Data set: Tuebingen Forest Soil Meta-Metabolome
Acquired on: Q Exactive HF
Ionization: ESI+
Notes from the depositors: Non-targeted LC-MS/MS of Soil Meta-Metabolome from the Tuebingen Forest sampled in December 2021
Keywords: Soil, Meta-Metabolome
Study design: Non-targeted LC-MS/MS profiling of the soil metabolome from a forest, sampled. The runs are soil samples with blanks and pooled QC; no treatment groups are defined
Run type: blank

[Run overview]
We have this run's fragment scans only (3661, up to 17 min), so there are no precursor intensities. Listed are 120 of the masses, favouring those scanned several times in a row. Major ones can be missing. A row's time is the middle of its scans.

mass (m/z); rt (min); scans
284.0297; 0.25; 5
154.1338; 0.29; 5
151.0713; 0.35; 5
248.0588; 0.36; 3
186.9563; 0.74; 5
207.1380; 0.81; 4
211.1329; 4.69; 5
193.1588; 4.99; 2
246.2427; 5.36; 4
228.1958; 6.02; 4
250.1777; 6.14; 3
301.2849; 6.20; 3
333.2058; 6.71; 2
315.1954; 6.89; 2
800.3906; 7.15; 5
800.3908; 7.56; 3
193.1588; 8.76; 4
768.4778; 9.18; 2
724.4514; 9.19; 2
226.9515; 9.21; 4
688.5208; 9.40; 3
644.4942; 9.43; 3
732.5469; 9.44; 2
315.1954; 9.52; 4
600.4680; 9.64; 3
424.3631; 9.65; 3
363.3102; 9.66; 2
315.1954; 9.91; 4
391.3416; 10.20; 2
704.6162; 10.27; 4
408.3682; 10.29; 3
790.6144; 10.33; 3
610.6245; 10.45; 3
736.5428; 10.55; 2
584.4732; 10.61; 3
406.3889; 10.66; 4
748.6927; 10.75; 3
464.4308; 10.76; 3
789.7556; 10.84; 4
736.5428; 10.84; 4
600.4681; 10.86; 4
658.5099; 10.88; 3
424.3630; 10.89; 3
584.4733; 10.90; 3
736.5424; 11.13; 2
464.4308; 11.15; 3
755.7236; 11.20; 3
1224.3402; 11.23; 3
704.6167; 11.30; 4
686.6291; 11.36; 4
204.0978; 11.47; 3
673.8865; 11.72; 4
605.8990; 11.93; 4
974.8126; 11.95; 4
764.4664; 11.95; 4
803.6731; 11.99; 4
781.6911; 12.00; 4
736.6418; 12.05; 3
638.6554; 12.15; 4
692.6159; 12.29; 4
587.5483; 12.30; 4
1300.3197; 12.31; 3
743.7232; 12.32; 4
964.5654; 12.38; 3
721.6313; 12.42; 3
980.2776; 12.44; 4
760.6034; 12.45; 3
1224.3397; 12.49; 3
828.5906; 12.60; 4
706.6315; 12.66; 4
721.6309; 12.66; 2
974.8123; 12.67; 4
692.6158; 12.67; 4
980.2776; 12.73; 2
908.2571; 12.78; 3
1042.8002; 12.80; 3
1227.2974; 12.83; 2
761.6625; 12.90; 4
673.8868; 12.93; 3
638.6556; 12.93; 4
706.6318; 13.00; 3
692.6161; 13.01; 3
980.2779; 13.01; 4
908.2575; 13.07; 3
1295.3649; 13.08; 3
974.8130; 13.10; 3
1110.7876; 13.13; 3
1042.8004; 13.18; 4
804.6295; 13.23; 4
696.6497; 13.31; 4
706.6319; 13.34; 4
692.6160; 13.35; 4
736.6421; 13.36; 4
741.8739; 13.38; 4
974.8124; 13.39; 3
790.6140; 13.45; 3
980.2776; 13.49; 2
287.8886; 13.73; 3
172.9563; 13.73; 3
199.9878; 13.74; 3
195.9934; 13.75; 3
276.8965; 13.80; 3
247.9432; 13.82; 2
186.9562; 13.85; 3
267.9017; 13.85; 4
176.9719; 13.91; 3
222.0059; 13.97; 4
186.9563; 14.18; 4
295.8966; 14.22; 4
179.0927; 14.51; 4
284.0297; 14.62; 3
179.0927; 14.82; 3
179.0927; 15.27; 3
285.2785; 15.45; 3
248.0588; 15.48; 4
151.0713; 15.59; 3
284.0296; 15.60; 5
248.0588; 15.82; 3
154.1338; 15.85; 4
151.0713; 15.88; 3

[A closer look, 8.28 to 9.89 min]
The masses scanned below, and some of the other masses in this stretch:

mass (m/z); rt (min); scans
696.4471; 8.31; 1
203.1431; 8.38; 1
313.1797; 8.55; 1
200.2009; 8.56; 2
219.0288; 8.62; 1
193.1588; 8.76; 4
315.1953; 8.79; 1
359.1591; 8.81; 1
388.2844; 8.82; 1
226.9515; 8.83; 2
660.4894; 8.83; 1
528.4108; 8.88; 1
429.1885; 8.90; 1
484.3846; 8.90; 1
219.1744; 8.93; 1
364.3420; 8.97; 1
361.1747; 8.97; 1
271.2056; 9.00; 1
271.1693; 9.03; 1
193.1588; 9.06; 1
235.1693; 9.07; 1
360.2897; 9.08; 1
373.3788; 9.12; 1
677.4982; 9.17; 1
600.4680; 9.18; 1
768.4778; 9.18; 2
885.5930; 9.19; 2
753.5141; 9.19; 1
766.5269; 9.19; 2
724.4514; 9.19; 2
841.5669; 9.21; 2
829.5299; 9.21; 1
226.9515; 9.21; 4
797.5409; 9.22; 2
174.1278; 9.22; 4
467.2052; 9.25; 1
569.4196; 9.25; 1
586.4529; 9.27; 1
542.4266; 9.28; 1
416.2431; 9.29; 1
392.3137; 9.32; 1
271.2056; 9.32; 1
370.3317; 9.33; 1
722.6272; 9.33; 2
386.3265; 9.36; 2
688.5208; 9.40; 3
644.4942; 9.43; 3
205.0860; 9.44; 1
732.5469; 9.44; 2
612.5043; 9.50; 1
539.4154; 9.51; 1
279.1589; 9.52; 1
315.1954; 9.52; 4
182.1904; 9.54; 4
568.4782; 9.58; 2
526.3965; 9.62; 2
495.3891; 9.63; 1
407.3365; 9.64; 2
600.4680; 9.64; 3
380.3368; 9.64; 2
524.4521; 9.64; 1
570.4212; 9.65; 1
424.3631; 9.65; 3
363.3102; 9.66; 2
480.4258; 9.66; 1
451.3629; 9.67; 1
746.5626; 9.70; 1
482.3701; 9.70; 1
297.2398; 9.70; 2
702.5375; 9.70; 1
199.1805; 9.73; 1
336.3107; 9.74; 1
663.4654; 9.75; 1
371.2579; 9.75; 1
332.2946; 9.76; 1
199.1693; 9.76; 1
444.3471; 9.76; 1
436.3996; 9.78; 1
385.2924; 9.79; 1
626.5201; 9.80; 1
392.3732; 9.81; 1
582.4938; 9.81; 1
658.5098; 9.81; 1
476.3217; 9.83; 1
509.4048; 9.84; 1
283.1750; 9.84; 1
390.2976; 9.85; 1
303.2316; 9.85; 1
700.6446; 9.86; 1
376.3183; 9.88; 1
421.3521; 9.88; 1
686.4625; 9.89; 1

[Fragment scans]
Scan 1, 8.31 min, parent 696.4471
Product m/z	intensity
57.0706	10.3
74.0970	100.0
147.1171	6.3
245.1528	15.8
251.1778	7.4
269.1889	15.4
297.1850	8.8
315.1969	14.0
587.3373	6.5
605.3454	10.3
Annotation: By mass alone: 147.1171 C11H15+, 74.0970 C4H12N+.

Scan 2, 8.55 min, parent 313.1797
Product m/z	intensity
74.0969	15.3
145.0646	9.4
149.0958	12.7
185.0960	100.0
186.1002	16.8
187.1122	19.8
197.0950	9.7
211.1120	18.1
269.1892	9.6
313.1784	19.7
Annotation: Ion C20H25O3+, likely [M+H]+ of C20H24O3; structure open. Confidence 0.81.
Fragment ions:
- 145.0646: C10H9O+
- 149.0958: C10H13O+
- 185.0960: C13H13O+
- 187.1122: C13H15O+
- 211.1120: C15H15O+
- 313.1784: C20H25O3+ precursor

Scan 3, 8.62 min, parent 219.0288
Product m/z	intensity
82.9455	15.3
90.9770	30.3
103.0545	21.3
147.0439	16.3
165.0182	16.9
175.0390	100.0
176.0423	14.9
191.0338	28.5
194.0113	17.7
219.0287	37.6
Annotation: Ion formula probably C11H7O5+. Confidence 0.60.
Fragment ions:
- 103.0545: C8H7+
- 147.0439: C9H7O2+ (loss of C2O3)
- 165.0182: C8H5O4+ (loss of C3H2O)
- 175.0390: C10H7O3+ (loss of CO2)
- 191.0338: C10H7O4+ (loss of CO)
- 219.0287: C11H7O5+ precursor

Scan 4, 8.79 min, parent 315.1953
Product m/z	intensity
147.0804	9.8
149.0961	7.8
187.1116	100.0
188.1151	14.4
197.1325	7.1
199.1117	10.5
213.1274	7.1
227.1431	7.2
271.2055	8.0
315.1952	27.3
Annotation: [M+H]+ of C20H26O3; probably CC(C)c1ccc2c(c1)C(=O)CC1C(C)(C(=O)O)CCCC21C or a near isomer. Confidence 0.89. Class: Prenol lipids.
Fragment ions:
- 147.0804: C10H11O+
- 149.0961: C10H13O+
- 187.1116: C13H15O+
- 197.1325: C15H17+
- 199.1117: C14H15O+
- 213.1274: C15H17O+
- 227.1431: C16H19O+ (loss of C4H8O2)
- 271.2055: C19H27O+ (loss of CO2)
- 315.1952: C20H27O3+ precursor
Possible structures for C20H26O3 [M+H]+ (probability):
- CC(C)c1ccc2c(c1)C(=O)CC1C(C)(C(=O)O)CCCC21C, p=0.32
- CC(C)c1ccc2c(c1)C(=O)CC1C(C)(C)CCCC21C(=O)O, p=0.06
- CC(C)c1ccc2c(c1)C(=O)CC1C(C)(OC=O)CCCC21C, p=0.05
- CC(C)c1ccc2c(c1)CC(=O)C1C(C)(C(=O)O)CCCC21C, p=0.04
- CC(C)c1ccc2c(c1)C(=O)CC1(C)C(C(=O)O)CCCC21C, p=0.04
- not listed, p=0.49

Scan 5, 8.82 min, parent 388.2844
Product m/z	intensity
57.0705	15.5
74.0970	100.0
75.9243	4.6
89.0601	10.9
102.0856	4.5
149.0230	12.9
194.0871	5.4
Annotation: Ion formula probably C24H38NO3+. Confidence 0.62.
Fragment ions:
- 57.0705: C4H9+
- 74.0970: C4H12N+
- 149.0230: C8H5O3+
Possible structures for C24H37NO3 [M+H]+ (probability):
- CC(C)(C)NC(=O)C1CCC2C3CCC45OC4C(=O)CCC5(C)C3CCC12C, p=0.10
- CC(C)(C)NC(=O)C1CCC2C3CCC4=C(O)C(=O)CCC4(C)C3CCC12C, p=0.08
- not listed, p=0.82

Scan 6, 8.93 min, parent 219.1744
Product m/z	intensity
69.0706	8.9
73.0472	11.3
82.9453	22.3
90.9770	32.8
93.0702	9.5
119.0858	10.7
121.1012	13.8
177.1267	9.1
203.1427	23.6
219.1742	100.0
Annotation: The ion is C15H23O+. Confidence 0.97.
Fragment ions:
- 69.0706: C5H9+
- 93.0702: C7H9+
- 119.0858: C9H11+
- 121.1012: C9H13+ (loss of C6H10O)
- 203.1427: C14H19O+ (loss of CH4)
- 219.1742: C15H23O+ precursor

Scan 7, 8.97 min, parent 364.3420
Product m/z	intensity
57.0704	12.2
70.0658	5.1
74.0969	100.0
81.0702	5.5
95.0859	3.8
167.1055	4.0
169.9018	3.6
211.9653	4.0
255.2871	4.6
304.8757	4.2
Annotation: By mass alone: 81.0702 C6H9+, 74.0969 C4H12N+, 57.0704 C4H9+.

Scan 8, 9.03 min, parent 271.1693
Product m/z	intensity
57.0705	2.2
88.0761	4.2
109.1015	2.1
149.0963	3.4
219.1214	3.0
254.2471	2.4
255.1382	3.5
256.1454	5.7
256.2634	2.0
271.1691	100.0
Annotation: By mass alone: 149.0963 C10H13O+, 109.1015 C8H13+.

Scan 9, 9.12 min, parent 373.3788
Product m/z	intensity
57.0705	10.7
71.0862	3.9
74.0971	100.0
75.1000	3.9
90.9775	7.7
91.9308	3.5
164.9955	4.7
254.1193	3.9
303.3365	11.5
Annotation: By mass alone: 74.0971 C4H12N+, 57.0705 C4H9+. Formula candidates: C22H49N2O2+, score 0.42.

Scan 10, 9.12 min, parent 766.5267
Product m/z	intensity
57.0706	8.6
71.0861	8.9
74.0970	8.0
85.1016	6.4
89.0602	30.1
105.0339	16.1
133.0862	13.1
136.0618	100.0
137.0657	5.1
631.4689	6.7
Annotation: By mass alone: 136.0618 C5H6N5+, 133.0862 C6H13O3+, 89.0602 C4H9O2+, 85.1016 C6H13+, 74.0970 C4H12N+, 71.0861 C5H11+. Possible markers: 136.0618 (protonated adenine), 89.0602 (polyethylene glycol unit).

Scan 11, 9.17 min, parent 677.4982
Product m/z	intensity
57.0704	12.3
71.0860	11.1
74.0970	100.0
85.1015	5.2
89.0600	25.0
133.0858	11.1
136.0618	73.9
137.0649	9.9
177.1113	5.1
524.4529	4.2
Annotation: By mass alone: 136.0618 C5H6N5+, 133.0858 C6H13O3+, 89.0600 C4H9O2+, 85.1015 C6H13+, 74.0970 C4H12N+, 71.0860 C5H11+, 57.0704 C4H9+. Possible markers: 136.0618 (protonated adenine), 89.0600 (polyethylene glycol unit).

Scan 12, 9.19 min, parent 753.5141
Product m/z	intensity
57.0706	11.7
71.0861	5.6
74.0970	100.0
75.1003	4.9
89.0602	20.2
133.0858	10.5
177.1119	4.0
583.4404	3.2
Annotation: By mass alone: 133.0858 C6H13O3+, 89.0602 C4H9O2+, 74.0970 C4H12N+, 71.0861 C5H11+. Possible markers: 89.0602 (polyethylene glycol unit).

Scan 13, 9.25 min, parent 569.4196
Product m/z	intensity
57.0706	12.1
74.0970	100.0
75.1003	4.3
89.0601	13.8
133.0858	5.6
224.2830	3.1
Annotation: By mass alone: 89.0601 C4H9O2+, 74.0970 C4H12N+.

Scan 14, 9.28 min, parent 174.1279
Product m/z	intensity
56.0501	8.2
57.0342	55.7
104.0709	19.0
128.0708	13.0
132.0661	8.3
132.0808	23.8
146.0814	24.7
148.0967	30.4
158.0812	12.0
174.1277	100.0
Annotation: Ion formula probably C12H16N+. Some main peaks are unassigned, so the spectrum may be mixed.

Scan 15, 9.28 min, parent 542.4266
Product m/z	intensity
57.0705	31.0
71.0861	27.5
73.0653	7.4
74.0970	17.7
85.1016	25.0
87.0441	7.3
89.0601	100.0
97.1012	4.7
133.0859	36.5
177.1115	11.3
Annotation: Tentatively CCCCCCCCCCCOCCOCCOCCOCCOCCOCCOCCOCCO or a related isomer (C27H56O9, [M+NH4]+). Confidence 0.59. Class: Organooxygen compounds.
Fragment ions:
- 57.0705: C4H9+
- 71.0861: C5H11+
- 73.0653: C4H9O+
- 85.1016: C6H13+
- 87.0441: C4H7O2+
- 89.0601: C4H9O2+
- 97.1012: C7H13+
- 133.0859: C6H13O3+

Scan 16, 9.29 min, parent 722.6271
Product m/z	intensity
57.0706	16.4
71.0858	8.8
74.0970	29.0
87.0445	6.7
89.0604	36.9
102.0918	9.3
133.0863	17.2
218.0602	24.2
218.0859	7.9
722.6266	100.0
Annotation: Tentatively the lipid Cer 42:0;O5 (C42H85NO6, [M+Na]+). Another ion of the same compound would help confirm this. Confidence 0.68.
Fragment ions:
- 57.0706: C4H9+
- 71.0858: C5H11+
- 74.0970: C4H12N+
- 87.0445: C4H7O2+
- 102.0918: C5H12NO+
- 722.6266: C42H85NNaO6+ precursor

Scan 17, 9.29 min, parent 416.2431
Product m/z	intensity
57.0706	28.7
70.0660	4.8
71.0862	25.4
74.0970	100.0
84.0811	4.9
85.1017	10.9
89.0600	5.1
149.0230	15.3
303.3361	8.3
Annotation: Formula candidates: C24H34NO5+, score 0.80. Assuming C24H34NO5+: fragment formulas: 149.0230 C8H5O3+, 85.1017 C6H13+, 84.0811 C5H10N+, 74.0970 C4H12N+, 71.0862 C5H11+, 70.0660 C4H8N+, 57.0706 C4H9+.

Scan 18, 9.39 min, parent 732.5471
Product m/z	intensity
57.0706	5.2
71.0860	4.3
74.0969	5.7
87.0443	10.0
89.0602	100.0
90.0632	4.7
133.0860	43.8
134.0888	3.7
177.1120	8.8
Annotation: Tentatively CCCCCCCCCCCCOCCOCCOCCOCCOCCOCCOCCOCCOCCOCCOCCOCCO or a related isomer (C36H74O13, [M+NH4]+). Confidence 0.52.
Fragment ions:
- 57.0706: C4H9+
- 71.0860: C5H11+
- 87.0443: C4H7O2+
- 89.0602: C4H9O2+
- 133.0860: C6H13O3+
- 177.1120: C8H17O4+

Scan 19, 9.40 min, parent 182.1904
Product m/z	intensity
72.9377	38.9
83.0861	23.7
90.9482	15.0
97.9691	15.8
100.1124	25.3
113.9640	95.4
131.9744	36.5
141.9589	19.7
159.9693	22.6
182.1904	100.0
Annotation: Ion formula probably C12H24N+. Some main peaks are unassigned, so the spectrum may be mixed.

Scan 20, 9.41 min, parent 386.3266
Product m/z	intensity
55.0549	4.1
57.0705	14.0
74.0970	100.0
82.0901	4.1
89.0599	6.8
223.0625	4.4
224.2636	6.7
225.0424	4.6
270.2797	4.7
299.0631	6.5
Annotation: Ion formula probably C22H44NO4+. Confidence 0.87.
Fragment ions:
- 55.0549: C4H7+
- 57.0705: C4H9+
- 74.0970: C4H12N+
- 270.2797: C17H36NO+

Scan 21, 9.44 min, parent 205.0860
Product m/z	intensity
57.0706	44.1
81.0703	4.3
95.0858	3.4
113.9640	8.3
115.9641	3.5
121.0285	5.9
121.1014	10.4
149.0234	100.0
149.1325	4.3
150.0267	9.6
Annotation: Tentatively Monobutyl phthalate, CCCCOC(=O)c1ccccc1C(=O)O (C12H14O4, [M+H-H2O]+). Confidence 0.55. Class: Benzene and substituted derivatives.
Fragment ions:
- 57.0706: C4H9+
- 81.0703: C6H9+
- 121.0285: C7H5O2+ (loss of C5H8O)
- 121.1014: C9H13+ (loss of C3O3)
- 149.0234: C8H5O3+ (loss of C4H8)
Possible structures for C12H14O4 [M+H-H2O]+ (probability):
- Monobutyl phthalate, CCCCOC(=O)c1ccccc1C(=O)O, p=0.55
- not listed, p=0.45

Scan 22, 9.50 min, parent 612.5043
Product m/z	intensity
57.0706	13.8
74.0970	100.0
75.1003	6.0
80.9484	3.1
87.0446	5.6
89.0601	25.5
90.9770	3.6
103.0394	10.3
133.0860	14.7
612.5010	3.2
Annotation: Ion formula probably C32H70NO9+. Confidence 0.85. Class: Organooxygen compounds.
Fragment ions:
- 57.0706: C4H9+
- 87.0446: C4H7O2+
- 103.0394: C4H7O3+
- 612.5010: C32H70NO9+ precursor

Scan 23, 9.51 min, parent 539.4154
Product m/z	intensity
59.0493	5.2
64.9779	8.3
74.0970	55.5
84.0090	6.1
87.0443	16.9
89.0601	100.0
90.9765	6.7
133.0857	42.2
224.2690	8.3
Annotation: Tentatively Octaethylene glycol monododecyl ether, CCCCCCCCCCCCOCCOCCOCCOCCOCCOCCOCCOCCO or a related isomer (C28H58O9, [M+H]+). Confidence 0.57.
Fragment ions:
- 59.0493: C3H7O+
- 87.0443: C4H7O2+
- 89.0601: C4H9O2+
- 133.0857: C6H13O3+

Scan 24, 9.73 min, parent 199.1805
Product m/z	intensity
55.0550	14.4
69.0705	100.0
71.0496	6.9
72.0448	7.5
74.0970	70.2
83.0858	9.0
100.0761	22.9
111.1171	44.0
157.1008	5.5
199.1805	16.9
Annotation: Ion C11H23N2O+, likely [M+H]+ of C11H22N2O; structure open. Confidence 0.71.
Fragment ions:
- 55.0550: C4H7+
- 69.0705: C5H9+
- 71.0496: C4H7O+
- 72.0448: C3H6NO+
- 74.0970: C4H12N+
- 83.0858: C6H11+
- 100.0761: C5H10NO+ (loss of C6H13N)
- 111.1171: C8H15+ (loss of C3H8N2O)
- 199.1805: C11H23N2O+ precursor
Possible structures for C11H22N2O [M+H]+ (probability):
- 3-cyclohexyl-1,1-diethylurea, CCN(CC)C(=O)NC1CCCCC1, p=0.07
- 1-ethyl-3-[(2,2,3,3-tetramethylcyclopropyl)methyl]urea, CCNC(=O)NCC1C(C)(C)C1(C)C, p=0.04
- not listed, p=0.89

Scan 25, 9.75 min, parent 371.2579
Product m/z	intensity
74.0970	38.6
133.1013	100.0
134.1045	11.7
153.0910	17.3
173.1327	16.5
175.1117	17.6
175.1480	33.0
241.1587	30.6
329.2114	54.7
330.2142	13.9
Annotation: The ion is C24H35O3+. Confidence 0.95.
Fragment ions:
- 133.1013: C10H13+
- 153.0910: C9H13O2+
- 173.1327: C13H17+
- 175.1117: C12H15O+
- 175.1480: C13H19+
- 241.1587: C17H21O+
- 329.2114: C21H29O3+ (loss of C3H6)

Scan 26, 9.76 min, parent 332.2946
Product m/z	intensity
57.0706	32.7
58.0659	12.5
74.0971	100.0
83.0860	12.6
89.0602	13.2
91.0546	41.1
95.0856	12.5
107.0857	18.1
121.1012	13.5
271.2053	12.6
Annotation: The ion is C22H38NO+. Confidence 0.91.
Fragment ions:
- 57.0706: C4H9+
- 58.0659: C3H8N+
- 74.0971: C4H12N+
- 83.0860: C6H11+
- 91.0546: C7H7+
- 95.0856: C7H11+
- 107.0857: C8H11+
- 121.1012: C9H13+

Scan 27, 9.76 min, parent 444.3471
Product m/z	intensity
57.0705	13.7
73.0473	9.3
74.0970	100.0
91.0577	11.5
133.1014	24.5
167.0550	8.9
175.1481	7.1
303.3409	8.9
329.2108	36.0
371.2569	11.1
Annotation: The ion is C28H46NO3+. This scan alone may not settle the call. Confidence 0.97.
Fragment ions:
- 57.0705: C4H9+
- 74.0970: C4H12N+
- 133.1014: C10H13+
- 175.1481: C13H19+

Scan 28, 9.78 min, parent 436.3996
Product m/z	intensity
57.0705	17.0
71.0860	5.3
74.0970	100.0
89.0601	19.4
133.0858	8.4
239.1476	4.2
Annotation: Ion formula probably C24H54NO5+. Confidence 0.87. Class: Organooxygen compounds.
Fragment ions:
- 57.0705: C4H9+
- 71.0860: C5H11+

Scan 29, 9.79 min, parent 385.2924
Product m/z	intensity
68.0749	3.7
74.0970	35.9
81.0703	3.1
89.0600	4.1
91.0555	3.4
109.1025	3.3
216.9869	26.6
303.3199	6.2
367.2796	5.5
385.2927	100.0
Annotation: By mass alone: 89.0600 C4H9O2+, 81.0703 C6H9+, 74.0970 C4H12N+.

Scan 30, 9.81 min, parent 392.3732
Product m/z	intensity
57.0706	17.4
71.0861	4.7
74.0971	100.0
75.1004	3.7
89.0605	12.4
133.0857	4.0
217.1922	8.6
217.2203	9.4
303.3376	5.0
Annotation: Ion formula probably C22H50NO4+. Confidence 0.89.
Fragment ions:
- 57.0706: C4H9+
- 71.0861: C5H11+

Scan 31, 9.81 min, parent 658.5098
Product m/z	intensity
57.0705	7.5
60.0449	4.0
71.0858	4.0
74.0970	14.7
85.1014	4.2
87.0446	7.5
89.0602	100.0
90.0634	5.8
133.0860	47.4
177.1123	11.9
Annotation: Ion C33H72NO11+, likely [M+NH4]+ of C33H68O11; structure open. Confidence 0.75. Class: Organooxygen compounds.
Fragment ions:
- 57.0705: C4H9+
- 71.0858: C5H11+
- 85.1014: C6H13+
- 87.0446: C4H7O2+
- 89.0602: C4H9O2+
- 133.0860: C6H13O3+
- 177.1123: C8H17O4+
Possible structures for C33H68O11 [M+NH4]+ (probability):
- C13-Alcohol-10-ethoxylate, CCCCCCCCCCCCCOCCOCCOCCOCCOCCOCCOCCOCCOCCOCCO, p=0.22
- CCCCCCCCCCCC(C)OCCOCCOCCOCCOCCOCCOCCOCCOCCOCCO, p=0.20
- CC(C)CCCCCCCCCCOCCOCCOCCOCCOCCOCCOCCOCCOCCOCCO, p=0.05
- not listed, p=0.53

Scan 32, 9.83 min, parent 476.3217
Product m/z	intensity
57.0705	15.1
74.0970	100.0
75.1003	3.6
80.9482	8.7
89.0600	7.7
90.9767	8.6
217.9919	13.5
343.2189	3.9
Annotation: By mass alone: 89.0600 C4H9O2+, 74.0970 C4H12N+. Formula candidates: C24H46NO8+, score 0.24.

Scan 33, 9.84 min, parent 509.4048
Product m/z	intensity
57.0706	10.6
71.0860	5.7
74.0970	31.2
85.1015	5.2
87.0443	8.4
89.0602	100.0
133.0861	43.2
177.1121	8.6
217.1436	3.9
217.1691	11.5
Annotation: Ion formula probably C27H57O8+. Confidence 0.58.
Fragment ions:
- 57.0706: C4H9+
- 71.0860: C5H11+
- 85.1015: C6H13+
- 87.0443: C4H7O2+

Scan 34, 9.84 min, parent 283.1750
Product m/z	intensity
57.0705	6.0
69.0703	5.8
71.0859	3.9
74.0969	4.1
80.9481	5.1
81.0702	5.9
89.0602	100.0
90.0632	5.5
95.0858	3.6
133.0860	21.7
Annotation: [M+H]+ of C12H26O7; probably Hexaethylene glycol, OCCOCCOCCOCCOCCOCCO or a near isomer. Confidence 0.88. Class: Organooxygen compounds.
Fragment ions:
- 57.0705: C4H9+
- 69.0703: C5H9+
- 81.0702: C6H9+
- 89.0602: C4H9O2+
- 133.0860: C6H13O3+
Possible structures for C12H26O7 [M+H]+ (probability):
- Hexaethylene glycol, OCCOCCOCCOCCOCCOCCO, p=0.45
- not listed, p=0.55

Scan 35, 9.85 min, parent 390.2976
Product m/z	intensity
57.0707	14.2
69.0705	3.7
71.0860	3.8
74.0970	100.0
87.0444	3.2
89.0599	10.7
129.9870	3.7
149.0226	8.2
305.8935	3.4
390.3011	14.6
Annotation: The ion is C22H41NNaO3+. Another ion of the same compound would help confirm this. Confidence 0.91.
Fragment ions:
- 57.0707: C4H9+
- 74.0970: C4H12N+
- 390.3011: C22H41NNaO3+ precursor

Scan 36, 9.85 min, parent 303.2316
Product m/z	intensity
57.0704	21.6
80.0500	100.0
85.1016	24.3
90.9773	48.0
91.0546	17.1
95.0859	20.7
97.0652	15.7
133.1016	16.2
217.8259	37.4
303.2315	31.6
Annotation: The ion is C20H31O2+. Confidence 1.00.
Fragment ions:
- 57.0704: C4H9+
- 85.1016: C6H13+
- 91.0546: C7H7+
- 95.0859: C7H11+
- 97.0652: C6H9O+
- 133.1016: C10H13+
- 303.2315: C20H31O2+ precursor

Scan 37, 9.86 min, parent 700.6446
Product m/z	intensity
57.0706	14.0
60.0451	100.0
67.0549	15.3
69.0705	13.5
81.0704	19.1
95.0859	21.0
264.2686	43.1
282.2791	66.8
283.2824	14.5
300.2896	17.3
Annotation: Ion C42H86NO6+, likely [M+H]+ of C42H85NO6; structure open. Confidence 0.90. Class: Sphingolipids.
Fragment ions:
- 57.0706: C4H9+
- 60.0451: C2H6NO+
- 67.0549: C5H7+
- 69.0705: C5H9+
- 81.0704: C6H9+
- 95.0859: C7H11+
- 264.2686: C18H34N+
- 282.2791: C18H36NO+
- 300.2896: C18H38NO2+

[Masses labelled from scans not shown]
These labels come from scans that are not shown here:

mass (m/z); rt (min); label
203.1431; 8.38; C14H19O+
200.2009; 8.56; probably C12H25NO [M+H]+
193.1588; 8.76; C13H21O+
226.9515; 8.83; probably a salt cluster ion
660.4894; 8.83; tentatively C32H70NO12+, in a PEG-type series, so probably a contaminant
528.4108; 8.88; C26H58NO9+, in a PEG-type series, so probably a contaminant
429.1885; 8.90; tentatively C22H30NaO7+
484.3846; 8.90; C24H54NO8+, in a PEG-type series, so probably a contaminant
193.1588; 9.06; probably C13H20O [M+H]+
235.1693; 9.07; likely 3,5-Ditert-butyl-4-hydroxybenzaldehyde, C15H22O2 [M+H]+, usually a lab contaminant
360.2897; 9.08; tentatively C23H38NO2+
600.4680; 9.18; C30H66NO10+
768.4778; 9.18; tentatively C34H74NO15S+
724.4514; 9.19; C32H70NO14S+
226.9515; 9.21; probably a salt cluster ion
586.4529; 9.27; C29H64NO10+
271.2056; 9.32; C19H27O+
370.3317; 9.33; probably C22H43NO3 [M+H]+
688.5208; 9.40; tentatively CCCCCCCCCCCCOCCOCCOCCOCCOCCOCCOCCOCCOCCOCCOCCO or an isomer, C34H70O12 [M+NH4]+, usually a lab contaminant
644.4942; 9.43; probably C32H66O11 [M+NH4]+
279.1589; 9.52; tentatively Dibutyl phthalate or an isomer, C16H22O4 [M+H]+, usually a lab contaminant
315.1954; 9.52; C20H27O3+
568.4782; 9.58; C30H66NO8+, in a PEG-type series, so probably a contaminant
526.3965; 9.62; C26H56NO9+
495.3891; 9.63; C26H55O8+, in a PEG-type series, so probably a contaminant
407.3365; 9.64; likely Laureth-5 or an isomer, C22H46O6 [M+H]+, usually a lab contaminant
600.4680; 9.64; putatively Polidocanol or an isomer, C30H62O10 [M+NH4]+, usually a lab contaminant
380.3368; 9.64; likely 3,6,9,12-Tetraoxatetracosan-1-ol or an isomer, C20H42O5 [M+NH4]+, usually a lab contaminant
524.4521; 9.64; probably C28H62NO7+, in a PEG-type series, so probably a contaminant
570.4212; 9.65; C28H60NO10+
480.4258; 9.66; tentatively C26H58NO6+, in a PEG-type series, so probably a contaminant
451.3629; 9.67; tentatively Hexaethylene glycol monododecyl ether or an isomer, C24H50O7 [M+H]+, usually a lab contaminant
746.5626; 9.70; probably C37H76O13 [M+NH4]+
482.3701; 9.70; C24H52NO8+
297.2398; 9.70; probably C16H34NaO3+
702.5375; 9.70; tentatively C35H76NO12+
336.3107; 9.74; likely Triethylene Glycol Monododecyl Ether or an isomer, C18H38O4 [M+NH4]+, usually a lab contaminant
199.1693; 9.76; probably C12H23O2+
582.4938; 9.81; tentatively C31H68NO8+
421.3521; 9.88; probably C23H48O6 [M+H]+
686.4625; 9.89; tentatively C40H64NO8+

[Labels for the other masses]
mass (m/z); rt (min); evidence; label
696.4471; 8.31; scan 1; not assigned
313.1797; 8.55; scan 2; probably C20H24O3 [M+H]+
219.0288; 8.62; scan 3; tentatively C11H7O5+
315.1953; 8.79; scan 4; likely CC(C)c1ccc2c(c1)C(=O)CC1C(C)(C(=O)O)CCCC21C or an isomer, C20H26O3 [M+H]+
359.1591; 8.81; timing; probably [M+2Na-H]+ of the molecule that gives 315.1953 (likely CC(C)c1ccc2c(c1)C(=O)CC1C(C)(C(=O)O)CCCC21C or an isomer)
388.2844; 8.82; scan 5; tentatively C24H38NO3+
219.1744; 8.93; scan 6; C15H23O+
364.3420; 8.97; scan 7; not assigned
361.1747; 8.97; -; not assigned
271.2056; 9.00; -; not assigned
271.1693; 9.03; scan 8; not assigned
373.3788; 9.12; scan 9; not assigned
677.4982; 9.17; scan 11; not assigned
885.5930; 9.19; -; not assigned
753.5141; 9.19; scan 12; not assigned
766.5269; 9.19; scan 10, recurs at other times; not assigned (perhaps background, or a peak's tail)
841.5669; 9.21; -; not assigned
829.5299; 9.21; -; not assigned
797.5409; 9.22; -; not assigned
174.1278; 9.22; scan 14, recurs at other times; tentatively C12H16N+ (the spectrum may be mixed) (perhaps background, or a peak's tail)
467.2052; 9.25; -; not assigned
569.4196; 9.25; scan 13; not assigned
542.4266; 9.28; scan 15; tentatively CCCCCCCCCCCOCCOCCOCCOCCOCCOCCOCCOCCO or an isomer, C27H56O9 [M+NH4]+, usually a lab contaminant
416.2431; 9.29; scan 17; not assigned
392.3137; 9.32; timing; probably [M+Na]+ of the molecule that gives 370.3317 (C22H43NO3)
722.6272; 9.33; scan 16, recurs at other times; tentatively Cer 42:0;O5, C42H85NO6 [M+Na]+ (perhaps background, or a peak's tail)
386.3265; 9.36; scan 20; tentatively C22H44NO4+
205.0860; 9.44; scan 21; tentatively Monobutyl phthalate, C12H14O4 [M+H-H2O]+, usually a lab contaminant
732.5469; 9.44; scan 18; tentatively CCCCCCCCCCCCOCCOCCOCCOCCOCCOCCOCCOCCOCCOCCOCCOCCO or an isomer, C36H74O13 [M+NH4]+, usually a lab contaminant
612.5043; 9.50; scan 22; tentatively C32H70NO9+, in a PEG-type series, so probably a contaminant
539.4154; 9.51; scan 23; tentatively Octaethylene glycol monododecyl ether or an isomer, C28H58O9 [M+H]+, usually a lab contaminant
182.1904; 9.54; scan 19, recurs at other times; tentatively C12H24N+ (the spectrum may be mixed) (perhaps background, or a peak's tail)
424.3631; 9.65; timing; probably [M+NH4]+ of the molecule that gives 407.3365 (likely Laureth-5 or an isomer), usually a lab contaminant
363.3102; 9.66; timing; probably [M+H]+ of the molecule that gives 380.3368 (likely 3,6,9,12-Tetraoxatetracosan-1-ol or an isomer), usually a lab contaminant
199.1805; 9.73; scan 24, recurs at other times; probably C11H22N2O [M+H]+ (perhaps background, or a peak's tail)
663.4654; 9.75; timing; probably [M+Na]+ of the molecule that gives 658.5098 (C33H68O11)
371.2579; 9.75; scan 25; C24H35O3+
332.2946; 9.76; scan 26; C22H38NO+
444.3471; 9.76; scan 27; probably C28H46NO3+
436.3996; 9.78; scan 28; tentatively C24H54NO5+, in a PEG-type series, so probably a contaminant
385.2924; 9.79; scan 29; not assigned
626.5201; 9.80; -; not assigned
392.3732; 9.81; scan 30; tentatively C22H50NO4+, in a PEG-type series, so probably a contaminant
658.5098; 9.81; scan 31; probably C33H68O11 [M+NH4]+
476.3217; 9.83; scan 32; not assigned
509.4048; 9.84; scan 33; tentatively C27H57O8+
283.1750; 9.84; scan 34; likely Hexaethylene glycol or an isomer, C12H26O7 [M+H]+, usually a lab contaminant
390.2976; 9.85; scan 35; probably C22H41NNaO3+
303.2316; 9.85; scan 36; C20H31O2+
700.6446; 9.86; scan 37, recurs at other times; probably C42H85NO6 [M+H]+ (perhaps background, or a peak's tail)
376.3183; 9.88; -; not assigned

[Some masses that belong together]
- At 8.79 min, 2 masses probably come from one molecule, likely CC(C)c1ccc2c(c1)C(=O)CC1C(C)(C(=O)O)CCCC21C or an isomer (C20H26O3): 315.1953 [M+H]+ and 359.1591 [M+2Na-H]+.
- At 9.33 min, 2 masses probably come from one molecule, C22H43NO3: 370.3317 [M+H]+ and 392.3137 [M+Na]+.
- At 9.64 min, 2 masses probably come from one molecule, likely Laureth-5 or an isomer (C22H46O6), usually a lab contaminant: 407.3365 [M+H]+ and 424.3631 [M+NH4]+.
- At 9.64 min, 2 masses probably come from one molecule, likely 3,6,9,12-Tetraoxatetracosan-1-ol or an isomer (C20H42O5), usually a lab contaminant: 380.3368 [M+NH4]+ and 363.3102 [M+H]+.
- At 9.81 min, 2 masses probably come from one molecule, C33H68O11: 658.5098 [M+NH4]+ and 663.4654 [M+Na]+.